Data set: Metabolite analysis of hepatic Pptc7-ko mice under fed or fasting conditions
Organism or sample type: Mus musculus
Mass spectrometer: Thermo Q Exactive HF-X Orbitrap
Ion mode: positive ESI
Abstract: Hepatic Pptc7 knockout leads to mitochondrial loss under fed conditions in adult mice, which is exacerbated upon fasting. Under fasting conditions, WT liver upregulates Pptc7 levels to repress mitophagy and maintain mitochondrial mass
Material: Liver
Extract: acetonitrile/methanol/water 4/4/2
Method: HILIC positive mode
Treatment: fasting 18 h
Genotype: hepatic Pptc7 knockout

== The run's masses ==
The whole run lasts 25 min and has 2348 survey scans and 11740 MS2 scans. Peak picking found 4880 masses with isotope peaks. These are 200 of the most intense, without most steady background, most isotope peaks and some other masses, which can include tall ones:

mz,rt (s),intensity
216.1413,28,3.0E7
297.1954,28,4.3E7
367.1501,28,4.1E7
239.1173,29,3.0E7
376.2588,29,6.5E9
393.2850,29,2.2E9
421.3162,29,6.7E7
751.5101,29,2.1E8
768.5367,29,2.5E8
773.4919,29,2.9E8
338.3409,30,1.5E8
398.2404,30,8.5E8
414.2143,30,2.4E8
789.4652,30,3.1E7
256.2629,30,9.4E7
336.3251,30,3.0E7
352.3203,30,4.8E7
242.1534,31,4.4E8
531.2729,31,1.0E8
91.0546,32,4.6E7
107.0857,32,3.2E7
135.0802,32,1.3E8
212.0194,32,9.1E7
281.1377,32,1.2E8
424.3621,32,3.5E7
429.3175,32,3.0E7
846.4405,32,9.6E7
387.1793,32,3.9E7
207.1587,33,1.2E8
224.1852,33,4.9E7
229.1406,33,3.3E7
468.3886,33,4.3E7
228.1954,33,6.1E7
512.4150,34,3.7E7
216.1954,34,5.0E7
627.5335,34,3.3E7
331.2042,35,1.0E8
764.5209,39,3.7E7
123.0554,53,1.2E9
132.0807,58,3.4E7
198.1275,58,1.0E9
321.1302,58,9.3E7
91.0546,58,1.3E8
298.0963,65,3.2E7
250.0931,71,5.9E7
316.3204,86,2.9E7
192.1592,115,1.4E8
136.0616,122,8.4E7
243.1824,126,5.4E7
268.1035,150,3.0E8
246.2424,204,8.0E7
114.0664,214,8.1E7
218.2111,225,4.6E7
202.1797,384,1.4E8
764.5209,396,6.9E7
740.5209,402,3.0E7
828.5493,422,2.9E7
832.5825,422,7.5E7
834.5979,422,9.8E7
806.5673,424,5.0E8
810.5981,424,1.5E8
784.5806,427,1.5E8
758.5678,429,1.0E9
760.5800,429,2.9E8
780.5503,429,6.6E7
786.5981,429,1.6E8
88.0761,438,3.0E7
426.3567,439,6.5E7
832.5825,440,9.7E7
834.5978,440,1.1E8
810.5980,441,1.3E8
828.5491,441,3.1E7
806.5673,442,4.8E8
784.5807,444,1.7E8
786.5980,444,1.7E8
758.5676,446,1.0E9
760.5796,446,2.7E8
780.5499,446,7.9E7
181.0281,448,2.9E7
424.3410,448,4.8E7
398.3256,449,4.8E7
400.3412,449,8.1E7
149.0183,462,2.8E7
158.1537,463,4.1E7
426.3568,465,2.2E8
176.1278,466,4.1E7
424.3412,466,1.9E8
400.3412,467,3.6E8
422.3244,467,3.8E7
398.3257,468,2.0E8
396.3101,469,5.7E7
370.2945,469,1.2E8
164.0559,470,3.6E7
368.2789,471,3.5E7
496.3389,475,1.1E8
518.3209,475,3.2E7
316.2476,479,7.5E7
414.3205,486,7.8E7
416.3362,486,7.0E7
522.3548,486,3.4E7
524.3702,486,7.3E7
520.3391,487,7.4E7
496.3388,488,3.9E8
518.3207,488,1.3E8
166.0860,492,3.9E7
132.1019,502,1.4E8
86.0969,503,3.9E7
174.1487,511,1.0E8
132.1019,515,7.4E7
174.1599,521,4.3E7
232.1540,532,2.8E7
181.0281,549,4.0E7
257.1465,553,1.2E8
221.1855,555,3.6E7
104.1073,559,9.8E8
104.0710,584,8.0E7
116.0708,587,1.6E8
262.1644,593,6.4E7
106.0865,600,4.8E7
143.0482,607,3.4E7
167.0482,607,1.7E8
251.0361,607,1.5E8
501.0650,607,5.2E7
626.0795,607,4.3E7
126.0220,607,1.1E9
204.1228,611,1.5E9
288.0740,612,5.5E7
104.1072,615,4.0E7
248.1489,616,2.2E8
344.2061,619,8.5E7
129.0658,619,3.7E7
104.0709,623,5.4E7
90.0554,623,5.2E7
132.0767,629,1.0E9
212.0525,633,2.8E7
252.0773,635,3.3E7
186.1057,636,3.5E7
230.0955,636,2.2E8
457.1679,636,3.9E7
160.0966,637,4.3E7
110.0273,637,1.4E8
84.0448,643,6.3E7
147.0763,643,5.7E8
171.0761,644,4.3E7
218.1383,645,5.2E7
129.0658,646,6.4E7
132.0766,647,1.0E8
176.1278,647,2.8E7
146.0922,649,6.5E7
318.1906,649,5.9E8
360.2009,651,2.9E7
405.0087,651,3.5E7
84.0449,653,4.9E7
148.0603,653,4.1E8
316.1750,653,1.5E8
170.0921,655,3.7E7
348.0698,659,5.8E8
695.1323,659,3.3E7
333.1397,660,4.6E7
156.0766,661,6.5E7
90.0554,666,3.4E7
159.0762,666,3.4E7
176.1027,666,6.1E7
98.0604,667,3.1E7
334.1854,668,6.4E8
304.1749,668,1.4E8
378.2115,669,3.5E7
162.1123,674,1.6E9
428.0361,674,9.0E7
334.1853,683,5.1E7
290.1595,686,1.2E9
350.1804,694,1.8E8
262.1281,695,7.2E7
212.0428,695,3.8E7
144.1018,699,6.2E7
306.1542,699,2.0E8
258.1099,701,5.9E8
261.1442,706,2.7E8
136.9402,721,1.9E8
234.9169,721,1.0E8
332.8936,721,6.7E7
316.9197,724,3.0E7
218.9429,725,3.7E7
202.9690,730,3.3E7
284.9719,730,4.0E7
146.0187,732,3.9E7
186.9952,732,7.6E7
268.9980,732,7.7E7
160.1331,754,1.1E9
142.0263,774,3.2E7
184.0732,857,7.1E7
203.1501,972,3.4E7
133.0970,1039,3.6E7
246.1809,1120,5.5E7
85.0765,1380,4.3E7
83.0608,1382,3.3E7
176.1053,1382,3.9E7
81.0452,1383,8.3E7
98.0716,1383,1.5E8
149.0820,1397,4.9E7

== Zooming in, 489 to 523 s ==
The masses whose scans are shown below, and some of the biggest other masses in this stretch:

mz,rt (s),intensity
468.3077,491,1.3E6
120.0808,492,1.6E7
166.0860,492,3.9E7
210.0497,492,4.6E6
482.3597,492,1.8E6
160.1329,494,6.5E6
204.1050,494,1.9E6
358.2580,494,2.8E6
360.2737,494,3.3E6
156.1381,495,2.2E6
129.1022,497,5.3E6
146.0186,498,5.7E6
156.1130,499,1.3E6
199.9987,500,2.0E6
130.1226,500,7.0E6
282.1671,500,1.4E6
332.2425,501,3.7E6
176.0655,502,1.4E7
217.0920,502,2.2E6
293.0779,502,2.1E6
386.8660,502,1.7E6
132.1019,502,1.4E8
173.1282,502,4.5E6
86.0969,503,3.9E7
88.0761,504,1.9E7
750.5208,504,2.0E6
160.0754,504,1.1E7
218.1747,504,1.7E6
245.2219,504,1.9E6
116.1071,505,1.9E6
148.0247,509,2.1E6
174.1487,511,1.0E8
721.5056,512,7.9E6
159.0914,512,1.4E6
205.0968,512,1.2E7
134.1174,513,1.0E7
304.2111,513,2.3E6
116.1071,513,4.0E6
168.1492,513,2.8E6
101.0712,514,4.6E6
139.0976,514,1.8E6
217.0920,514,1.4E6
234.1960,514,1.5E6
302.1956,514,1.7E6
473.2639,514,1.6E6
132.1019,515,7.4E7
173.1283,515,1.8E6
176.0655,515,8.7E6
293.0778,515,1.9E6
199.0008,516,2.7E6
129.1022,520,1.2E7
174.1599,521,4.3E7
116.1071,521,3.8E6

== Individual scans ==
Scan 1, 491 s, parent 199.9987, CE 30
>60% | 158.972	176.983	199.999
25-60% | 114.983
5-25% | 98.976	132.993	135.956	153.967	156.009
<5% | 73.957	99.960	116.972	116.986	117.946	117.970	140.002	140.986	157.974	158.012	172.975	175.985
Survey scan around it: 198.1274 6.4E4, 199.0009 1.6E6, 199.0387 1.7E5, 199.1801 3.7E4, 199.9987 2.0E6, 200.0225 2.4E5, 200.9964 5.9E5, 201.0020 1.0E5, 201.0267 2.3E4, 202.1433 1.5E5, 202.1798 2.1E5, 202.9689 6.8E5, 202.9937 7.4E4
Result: Reads as inorganic or metal-containing ion.

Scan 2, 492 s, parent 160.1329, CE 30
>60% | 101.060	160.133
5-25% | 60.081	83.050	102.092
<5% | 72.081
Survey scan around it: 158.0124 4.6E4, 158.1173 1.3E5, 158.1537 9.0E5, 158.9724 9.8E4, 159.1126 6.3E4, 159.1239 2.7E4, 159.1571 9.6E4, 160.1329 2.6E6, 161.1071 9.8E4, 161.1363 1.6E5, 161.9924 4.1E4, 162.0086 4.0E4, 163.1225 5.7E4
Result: [M]+ of C8H18NO2; best candidate, uncertain: (2-hydroxy-4-oxopentyl)-trimethylazanium, CC(=O)CC(O)C[N+](C)(C)C.
Structure candidates for C8H18NO2 [M]+, most likely first: 0.62 (2-hydroxy-4-oxopentyl)-trimethylazanium, CC(=O)CC(O)C[N+](C)(C)C; 0.38 other
Peaks: 160.133: precursor; 102.092: C5H12NO+; 101.060: C5H9O2+; 83.050: C5H7O+; 60.081: C3H10N+

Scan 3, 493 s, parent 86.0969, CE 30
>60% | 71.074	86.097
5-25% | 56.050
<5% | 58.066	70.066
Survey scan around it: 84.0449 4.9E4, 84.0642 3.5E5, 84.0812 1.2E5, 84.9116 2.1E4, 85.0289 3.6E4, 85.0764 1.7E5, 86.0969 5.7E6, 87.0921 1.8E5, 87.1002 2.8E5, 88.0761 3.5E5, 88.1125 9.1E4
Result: Ion formula probably C5H12N+.
Structure candidates, most likely first: 0.17 n,n,n-trimethylethenaminium, C=C[N+](C)(C)C as [M]+; 0.07 diethyl(methanidylidene)azanium, [CH-]=[N+](CC)CC as [M+H]+; 0.03 N-ethenyl-N-methylethanamine, C=CN(C)CC as [M+H]+; 0.73 other
Peaks: 86.097: precursor; 56.050: C3H6N+

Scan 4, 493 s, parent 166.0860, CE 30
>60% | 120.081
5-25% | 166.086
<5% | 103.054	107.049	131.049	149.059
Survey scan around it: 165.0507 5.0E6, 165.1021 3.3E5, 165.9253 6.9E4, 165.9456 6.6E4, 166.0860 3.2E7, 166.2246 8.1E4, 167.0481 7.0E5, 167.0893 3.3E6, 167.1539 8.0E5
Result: C9H11NO2, seen as [M+H]+. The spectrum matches Phenylalanine, NC(Cc1ccccc1)C(=O)O (MSI level 2). Compound class: Carboxylic acids and derivatives.
Peaks: 166.086: precursor; 149.059: C9H9O2+; 131.049: C9H7O+; 120.081: C8H10N+; 107.049: C7H7O+; 103.054: C8H7+

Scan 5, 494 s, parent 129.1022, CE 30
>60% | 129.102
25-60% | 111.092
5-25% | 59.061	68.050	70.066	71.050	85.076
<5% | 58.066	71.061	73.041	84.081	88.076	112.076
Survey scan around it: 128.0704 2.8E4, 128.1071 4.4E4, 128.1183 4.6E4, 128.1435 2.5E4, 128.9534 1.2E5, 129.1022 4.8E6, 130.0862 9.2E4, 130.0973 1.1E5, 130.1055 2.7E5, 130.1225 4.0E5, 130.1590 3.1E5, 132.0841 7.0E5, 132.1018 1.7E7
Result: C6H13N2O+; most likely C6H12N2O as [M+H]+. No structure assigned.
Peaks: 129.102: precursor; 112.076: C6H10NO+; 111.092: C6H11N2+; 88.076: C4H10NO+; 85.076: C4H9N2+; 84.081: C5H10N+; 71.061: C3H7N2+; 71.050: C4H7O+; 70.066: C4H8N+; 68.050: C4H6N+; 59.061: C2H7N2+; 58.066: C3H8N+

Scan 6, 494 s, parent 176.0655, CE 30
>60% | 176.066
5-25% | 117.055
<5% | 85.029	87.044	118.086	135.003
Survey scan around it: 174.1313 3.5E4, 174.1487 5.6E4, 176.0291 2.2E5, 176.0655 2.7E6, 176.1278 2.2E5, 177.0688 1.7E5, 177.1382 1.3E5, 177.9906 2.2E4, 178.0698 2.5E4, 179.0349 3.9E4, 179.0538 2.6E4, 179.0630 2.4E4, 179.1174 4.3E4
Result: No annotation.

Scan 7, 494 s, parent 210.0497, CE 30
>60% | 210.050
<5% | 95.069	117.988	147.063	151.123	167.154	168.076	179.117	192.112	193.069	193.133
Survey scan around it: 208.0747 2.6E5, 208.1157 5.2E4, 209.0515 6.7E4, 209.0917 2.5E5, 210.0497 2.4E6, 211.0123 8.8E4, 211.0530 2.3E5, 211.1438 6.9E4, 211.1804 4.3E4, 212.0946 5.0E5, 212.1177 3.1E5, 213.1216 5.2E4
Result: Appears at about the same time as scan 4, and together they fit one molecule, C9H11NO2, as [M+H]+ there and [M+2Na-H]+ here. Going by this scan only: Not annotated.

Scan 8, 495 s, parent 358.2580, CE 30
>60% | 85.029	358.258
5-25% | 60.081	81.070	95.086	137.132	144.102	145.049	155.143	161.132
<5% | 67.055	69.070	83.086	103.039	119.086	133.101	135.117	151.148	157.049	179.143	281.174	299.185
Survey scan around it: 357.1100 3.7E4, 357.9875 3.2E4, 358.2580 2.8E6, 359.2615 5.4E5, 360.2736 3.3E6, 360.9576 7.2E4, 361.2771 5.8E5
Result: Fragments are those of a acylcarnitine. Mass fits CAR 12:1;O, C19H35NO5, as [M+H]+.
Peaks: 358.258: precursor; 179.143: C12H19O+; 161.132: C12H17+; 155.143: C10H19O+; 145.049: C6H9O4+; 144.102: C7H14NO2+; 137.132: C10H17+; 103.039: C4H7O3+; 95.086: C7H11+; 85.029: C4H5O2+; 81.070: C6H9+; 60.081: C3H10N+

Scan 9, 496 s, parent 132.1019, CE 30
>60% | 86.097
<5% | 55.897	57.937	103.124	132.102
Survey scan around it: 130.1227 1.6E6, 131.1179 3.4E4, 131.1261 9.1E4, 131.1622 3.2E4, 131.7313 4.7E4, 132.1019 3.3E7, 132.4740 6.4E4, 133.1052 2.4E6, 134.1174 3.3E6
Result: C6H14NO2+; most likely C6H13NO2 as [M+H]+. No structure assigned. Class: Carboxylic acids and derivatives.
Structure candidates for C6H13NO2 [M+H]+, most likely first: 0.14 Leucine, CC(C)CC(N)C(=O)O; 0.05 Isoleucine, CCC(C)C(N)C(=O)O; 0.81 other
Peaks: 132.102: precursor; 86.097: C5H12N+

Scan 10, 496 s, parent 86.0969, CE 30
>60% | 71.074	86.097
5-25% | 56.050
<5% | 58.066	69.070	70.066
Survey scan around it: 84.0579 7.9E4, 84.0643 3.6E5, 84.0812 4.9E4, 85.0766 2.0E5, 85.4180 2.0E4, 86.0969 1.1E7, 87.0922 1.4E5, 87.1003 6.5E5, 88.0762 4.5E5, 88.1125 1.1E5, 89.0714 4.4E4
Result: Ion formula probably C5H12N+.
Structure candidates, most likely first: 0.17 n,n,n-trimethylethenaminium, C=C[N+](C)(C)C as [M]+; 0.07 diethyl(methanidylidene)azanium, [CH-]=[N+](CC)CC as [M+H]+; 0.03 N-ethenyl-N-methylethanamine, C=CN(C)CC as [M+H]+; 0.73 other
Peaks: 86.097: precursor; 56.050: C3H6N+

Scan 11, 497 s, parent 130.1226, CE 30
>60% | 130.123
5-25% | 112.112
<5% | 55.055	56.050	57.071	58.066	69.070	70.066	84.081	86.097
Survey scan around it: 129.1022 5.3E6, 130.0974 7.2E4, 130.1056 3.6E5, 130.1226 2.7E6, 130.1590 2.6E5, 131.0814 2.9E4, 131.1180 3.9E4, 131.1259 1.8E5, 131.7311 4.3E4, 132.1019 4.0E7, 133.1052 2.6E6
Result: [M+H]+ of C7H15NO, probably OCCN1CCCCC1. Class: Piperidines.
Structure candidates for C7H15NO [M+H]+, most likely first: 0.82 OCCN1CCCCC1; 0.18 other
Peaks: 130.123: precursor; 112.112: C7H14N+; 86.097: C5H12N+; 84.081: C5H10N+ tetrahydropyridinium (piperidine type); 69.070: C5H9+; 56.050: C3H6N+

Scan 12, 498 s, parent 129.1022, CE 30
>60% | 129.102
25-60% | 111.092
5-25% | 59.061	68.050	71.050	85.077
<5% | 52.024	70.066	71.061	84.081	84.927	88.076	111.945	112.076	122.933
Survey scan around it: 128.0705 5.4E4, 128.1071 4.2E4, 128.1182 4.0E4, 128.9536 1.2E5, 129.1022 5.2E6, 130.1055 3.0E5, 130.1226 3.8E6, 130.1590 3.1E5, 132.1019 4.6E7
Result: C6H13N2O+; most likely C6H12N2O as [M+H]+. No structure assigned.
Peaks: 129.102: precursor; 112.076: C6H10NO+; 111.092: C6H11N2+; 88.076: C4H10NO+; 85.077: C4H9N2+; 84.081: C5H10N+; 71.061: C3H7N2+; 71.050: C4H7O+; 70.066: C4H8N+; 68.050: C4H6N+; 59.061: C2H7N2+

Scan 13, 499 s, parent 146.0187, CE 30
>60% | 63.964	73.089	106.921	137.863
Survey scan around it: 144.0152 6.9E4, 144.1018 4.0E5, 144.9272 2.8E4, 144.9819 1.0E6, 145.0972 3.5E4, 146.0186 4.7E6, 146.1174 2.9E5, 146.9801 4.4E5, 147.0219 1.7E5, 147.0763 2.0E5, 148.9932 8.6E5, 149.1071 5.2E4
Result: Reads as inorganic or metal-containing ion.

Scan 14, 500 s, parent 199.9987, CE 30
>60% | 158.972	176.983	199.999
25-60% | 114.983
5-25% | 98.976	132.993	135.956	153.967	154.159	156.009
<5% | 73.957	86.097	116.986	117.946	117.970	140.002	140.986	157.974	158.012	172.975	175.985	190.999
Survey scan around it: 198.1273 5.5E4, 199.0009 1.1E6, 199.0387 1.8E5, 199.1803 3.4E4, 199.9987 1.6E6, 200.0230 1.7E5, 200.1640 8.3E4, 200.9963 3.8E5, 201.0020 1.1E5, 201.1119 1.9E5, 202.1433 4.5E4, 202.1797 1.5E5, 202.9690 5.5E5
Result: Reads as inorganic or metal-containing ion.

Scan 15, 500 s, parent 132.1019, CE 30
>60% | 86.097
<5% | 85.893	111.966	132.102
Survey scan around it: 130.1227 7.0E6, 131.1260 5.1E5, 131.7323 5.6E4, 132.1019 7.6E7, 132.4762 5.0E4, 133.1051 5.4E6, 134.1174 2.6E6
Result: C6H14NO2+; most likely C6H13NO2 as [M+H]+. No structure assigned. Class: Carboxylic acids and derivatives.
Structure candidates for C6H13NO2 [M+H]+, most likely first: 0.14 Leucine, CC(C)CC(N)C(=O)O; 0.06 Isoleucine, CCC(C)C(N)C(=O)O; 0.80 other
Peaks: 132.102: precursor; 86.097: C5H12N+

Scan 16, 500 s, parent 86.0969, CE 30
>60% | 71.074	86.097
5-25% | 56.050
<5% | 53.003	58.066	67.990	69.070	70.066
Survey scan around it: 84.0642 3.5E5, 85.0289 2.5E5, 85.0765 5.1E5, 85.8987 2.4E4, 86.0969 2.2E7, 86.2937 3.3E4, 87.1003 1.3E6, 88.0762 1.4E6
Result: Ion formula probably C5H12N+.
Structure candidates, most likely first: 0.17 n,n,n-trimethylethenaminium, C=C[N+](C)(C)C as [M]+; 0.07 diethyl(methanidylidene)azanium, [CH-]=[N+](CC)CC as [M+H]+; 0.03 N-ethenyl-N-methylethanamine, C=CN(C)CC as [M+H]+; 0.73 other
Peaks: 86.097: precursor; 56.050: C3H6N+

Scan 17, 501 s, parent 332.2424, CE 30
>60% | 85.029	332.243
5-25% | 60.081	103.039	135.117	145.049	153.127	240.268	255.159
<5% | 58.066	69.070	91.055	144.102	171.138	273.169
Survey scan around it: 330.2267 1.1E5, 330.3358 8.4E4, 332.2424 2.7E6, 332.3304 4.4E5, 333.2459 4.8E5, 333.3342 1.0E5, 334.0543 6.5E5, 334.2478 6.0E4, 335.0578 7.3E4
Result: CAR 10:0;O, C17H33NO5, [M+H]+; acylcarnitine by its class-specific fragments.
Peaks: 332.243: precursor; 273.169: C14H25O5+; 255.159: C14H23O4+; 153.127: C10H17O+; 145.049: C6H9O4+; 144.102: C7H14NO2+; 135.117: C10H15+; 103.039: C4H7O3+; 91.055: C7H7+; 85.029: C4H5O2+; 60.081: C3H10N+

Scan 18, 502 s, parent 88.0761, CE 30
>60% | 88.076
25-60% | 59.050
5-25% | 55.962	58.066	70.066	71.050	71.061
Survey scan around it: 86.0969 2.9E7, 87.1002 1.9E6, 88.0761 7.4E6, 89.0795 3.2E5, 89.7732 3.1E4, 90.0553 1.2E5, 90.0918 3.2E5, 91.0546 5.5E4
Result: Ion formula probably C4H10NO+.
Structure candidates for C4H9NO [M+H]+, most likely first: 0.14 3-ethyloxiran-2-amine, CCC1OC1N; 0.12 3,3-dimethyloxiran-2-amine, CC1(C)OC1N; 0.09 Isobutyramide, CC(C)C(N)=O; 0.65 other
Peaks: 88.076: precursor; 71.050: C4H7O+; 70.066: C4H8N+; 59.050: C3H7O+; 58.066: C3H8N+

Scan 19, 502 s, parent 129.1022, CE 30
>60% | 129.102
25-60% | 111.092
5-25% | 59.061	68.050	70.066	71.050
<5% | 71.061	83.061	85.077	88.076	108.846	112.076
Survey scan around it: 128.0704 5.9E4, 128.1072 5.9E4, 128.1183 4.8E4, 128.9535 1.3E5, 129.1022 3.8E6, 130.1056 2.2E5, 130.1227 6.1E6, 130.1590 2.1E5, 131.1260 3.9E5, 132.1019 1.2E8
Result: C6H13N2O+; most likely C6H12N2O as [M+H]+. No structure assigned.
Peaks: 129.102: precursor; 112.076: C6H10NO+; 111.092: C6H11N2+; 88.076: C4H10NO+; 85.077: C4H9N2+; 83.061: C4H7N2+; 71.061: C3H7N2+; 71.050: C4H7O+; 70.066: C4H8N+; 68.050: C4H6N+; 59.061: C2H7N2+

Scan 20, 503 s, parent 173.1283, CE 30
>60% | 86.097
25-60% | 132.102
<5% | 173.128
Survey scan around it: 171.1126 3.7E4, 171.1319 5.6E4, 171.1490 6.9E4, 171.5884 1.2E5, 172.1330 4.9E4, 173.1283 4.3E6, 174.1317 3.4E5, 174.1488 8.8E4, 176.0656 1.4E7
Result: Composition C8H17N2O2+; not identified further. Class: Carboxylic acids and derivatives.
Peaks: 173.128: precursor; 132.102: C6H14NO2+; 86.097: C5H12N+

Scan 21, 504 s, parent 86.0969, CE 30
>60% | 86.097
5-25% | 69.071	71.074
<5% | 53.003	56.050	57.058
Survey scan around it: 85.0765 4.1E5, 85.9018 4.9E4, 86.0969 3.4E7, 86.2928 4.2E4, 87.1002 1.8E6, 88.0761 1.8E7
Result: Ion formula probably C5H12N+.
Structure candidates, most likely first: 0.17 n,n,n-trimethylethenaminium, C=C[N+](C)(C)C as [M]+; 0.07 diethyl(methanidylidene)azanium, [CH-]=[N+](CC)CC as [M+H]+; 0.03 N-ethenyl-N-methylethanamine, C=CN(C)CC as [M+H]+; 0.73 other
Peaks: 86.097: precursor; 69.071: C5H9+; 56.050: C3H6N+

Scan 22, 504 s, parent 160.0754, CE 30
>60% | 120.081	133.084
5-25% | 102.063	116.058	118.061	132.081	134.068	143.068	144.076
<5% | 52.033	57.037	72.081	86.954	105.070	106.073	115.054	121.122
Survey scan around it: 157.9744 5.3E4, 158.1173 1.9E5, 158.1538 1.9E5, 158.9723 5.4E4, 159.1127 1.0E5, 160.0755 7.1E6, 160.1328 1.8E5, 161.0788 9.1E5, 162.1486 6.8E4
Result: Composition C10H10NO+; not identified further. This scan alone may not settle the call. Some main peaks are unassigned, so the spectrum may be mixed.

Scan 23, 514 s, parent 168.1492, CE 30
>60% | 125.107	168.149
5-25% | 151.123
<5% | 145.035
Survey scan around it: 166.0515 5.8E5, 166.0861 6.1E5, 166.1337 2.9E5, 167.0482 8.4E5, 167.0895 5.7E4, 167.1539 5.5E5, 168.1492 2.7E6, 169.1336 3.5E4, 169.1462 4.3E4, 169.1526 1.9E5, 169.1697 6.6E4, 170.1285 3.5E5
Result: C9H18N3+; most likely C9H17N3 as [M+H]+. No structure assigned.
Peaks: 168.149: precursor; 151.123: C9H15N2+; 125.107: C7H13N2+

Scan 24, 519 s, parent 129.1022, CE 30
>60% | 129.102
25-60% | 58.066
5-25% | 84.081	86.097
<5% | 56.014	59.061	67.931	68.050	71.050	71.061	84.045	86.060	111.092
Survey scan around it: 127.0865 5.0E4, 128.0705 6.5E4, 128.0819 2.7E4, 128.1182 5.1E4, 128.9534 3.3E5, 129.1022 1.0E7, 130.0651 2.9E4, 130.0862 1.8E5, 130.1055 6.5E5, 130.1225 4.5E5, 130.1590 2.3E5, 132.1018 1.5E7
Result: Composition C6H13N2O+; not identified further.
Peaks: 129.102: precursor; 111.092: C6H11N2+; 86.097: C5H12N+; 84.081: C5H10N+; 71.050: C4H7O+; 59.061: C2H7N2+; 58.066: C3H8N+; 56.014: C2H2NO+

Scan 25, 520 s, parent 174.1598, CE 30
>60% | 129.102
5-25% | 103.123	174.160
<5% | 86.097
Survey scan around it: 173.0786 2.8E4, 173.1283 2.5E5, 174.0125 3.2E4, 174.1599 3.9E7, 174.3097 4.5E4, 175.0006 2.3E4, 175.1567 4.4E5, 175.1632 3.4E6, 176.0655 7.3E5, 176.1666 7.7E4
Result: Composition C8H20N3O+; not identified further.
Structure candidates for C8H19N3O [M+H]+, most likely first: 0.20 1-[3-(dimethylamino)propyl]-3-ethylurea, CCNC(=O)NCCCN(C)C; 0.80 other
Peaks: 174.160: precursor; 129.102: C6H13N2O+; 103.123: C5H15N2+

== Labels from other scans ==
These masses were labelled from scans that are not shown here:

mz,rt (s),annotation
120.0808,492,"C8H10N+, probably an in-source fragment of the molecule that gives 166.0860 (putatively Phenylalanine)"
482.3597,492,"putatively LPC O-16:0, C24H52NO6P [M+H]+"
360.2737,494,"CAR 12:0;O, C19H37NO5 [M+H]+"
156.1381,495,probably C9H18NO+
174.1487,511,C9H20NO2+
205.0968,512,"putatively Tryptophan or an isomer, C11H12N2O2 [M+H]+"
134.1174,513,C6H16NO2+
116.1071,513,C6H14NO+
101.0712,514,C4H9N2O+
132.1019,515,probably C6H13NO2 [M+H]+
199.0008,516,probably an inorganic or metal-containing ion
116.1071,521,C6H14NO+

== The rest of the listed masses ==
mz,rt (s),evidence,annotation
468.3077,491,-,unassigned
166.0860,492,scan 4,"putatively Phenylalanine, C9H11NO2 [M+H]+"
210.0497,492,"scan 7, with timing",probably [M+2Na-H]+ of the molecule that gives 166.0860 (putatively Phenylalanine)
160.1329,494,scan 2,"tentatively (2-hydroxy-4-oxopentyl)-trimethylazanium, C8H18NO2 [M]+"
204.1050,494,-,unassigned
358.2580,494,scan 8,"CAR 12:1;O, C19H35NO5 [M+H]+"
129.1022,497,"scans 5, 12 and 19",probably C6H12N2O [M+H]+
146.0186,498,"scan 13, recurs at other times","probably an inorganic or metal-containing ion (perhaps background, or a peak's tail)"
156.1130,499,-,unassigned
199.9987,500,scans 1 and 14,probably an inorganic or metal-containing ion
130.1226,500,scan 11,"likely OCCN1CCCCC1, C7H15NO [M+H]+, usually a lab contaminant"
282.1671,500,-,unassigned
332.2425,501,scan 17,"CAR 10:0;O, C17H33NO5 [M+H]+"
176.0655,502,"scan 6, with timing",probably [M+2Na-H]+ of the molecule that gives 132.1019 (C6H13NO2)
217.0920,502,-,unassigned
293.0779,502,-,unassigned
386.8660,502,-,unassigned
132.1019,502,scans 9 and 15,probably C6H13NO2 [M+H]+
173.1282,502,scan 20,C8H17N2O2+
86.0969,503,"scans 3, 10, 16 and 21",tentatively C5H12N+
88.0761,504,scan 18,tentatively C4H10NO+
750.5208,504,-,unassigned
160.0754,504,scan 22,probably C10H10NO+ (the spectrum may be mixed)
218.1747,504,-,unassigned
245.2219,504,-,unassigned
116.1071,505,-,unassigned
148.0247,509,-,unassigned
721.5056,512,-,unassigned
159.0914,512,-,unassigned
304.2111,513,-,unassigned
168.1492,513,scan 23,probably C9H17N3 [M+H]+
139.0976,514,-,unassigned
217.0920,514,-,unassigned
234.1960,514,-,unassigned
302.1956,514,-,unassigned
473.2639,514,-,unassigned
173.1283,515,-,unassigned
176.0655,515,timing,probably [M+2Na-H]+ of the molecule that gives 132.1019 (C6H13NO2)
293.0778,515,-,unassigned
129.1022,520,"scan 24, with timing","C6H13N2O+, probably an in-source fragment of the molecule that gives 174.1599 (C8H20N3O+)"
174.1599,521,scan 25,C8H20N3O+

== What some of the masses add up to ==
- At 492 s, 3 masses probably come from one molecule, putatively Phenylalanine (C9H11NO2): 166.0860 [M+H]+, 210.0497 [M+2Na-H]+ and 120.0808 fragment.
- At 502 s, 2 masses probably come from one molecule, C6H13NO2: 132.1019 [M+H]+ and 176.0655 [M+2Na-H]+.
- At 515 s, 2 masses probably come from one molecule, C6H13NO2: 132.1019 [M+H]+ and 176.0655 [M+2Na-H]+.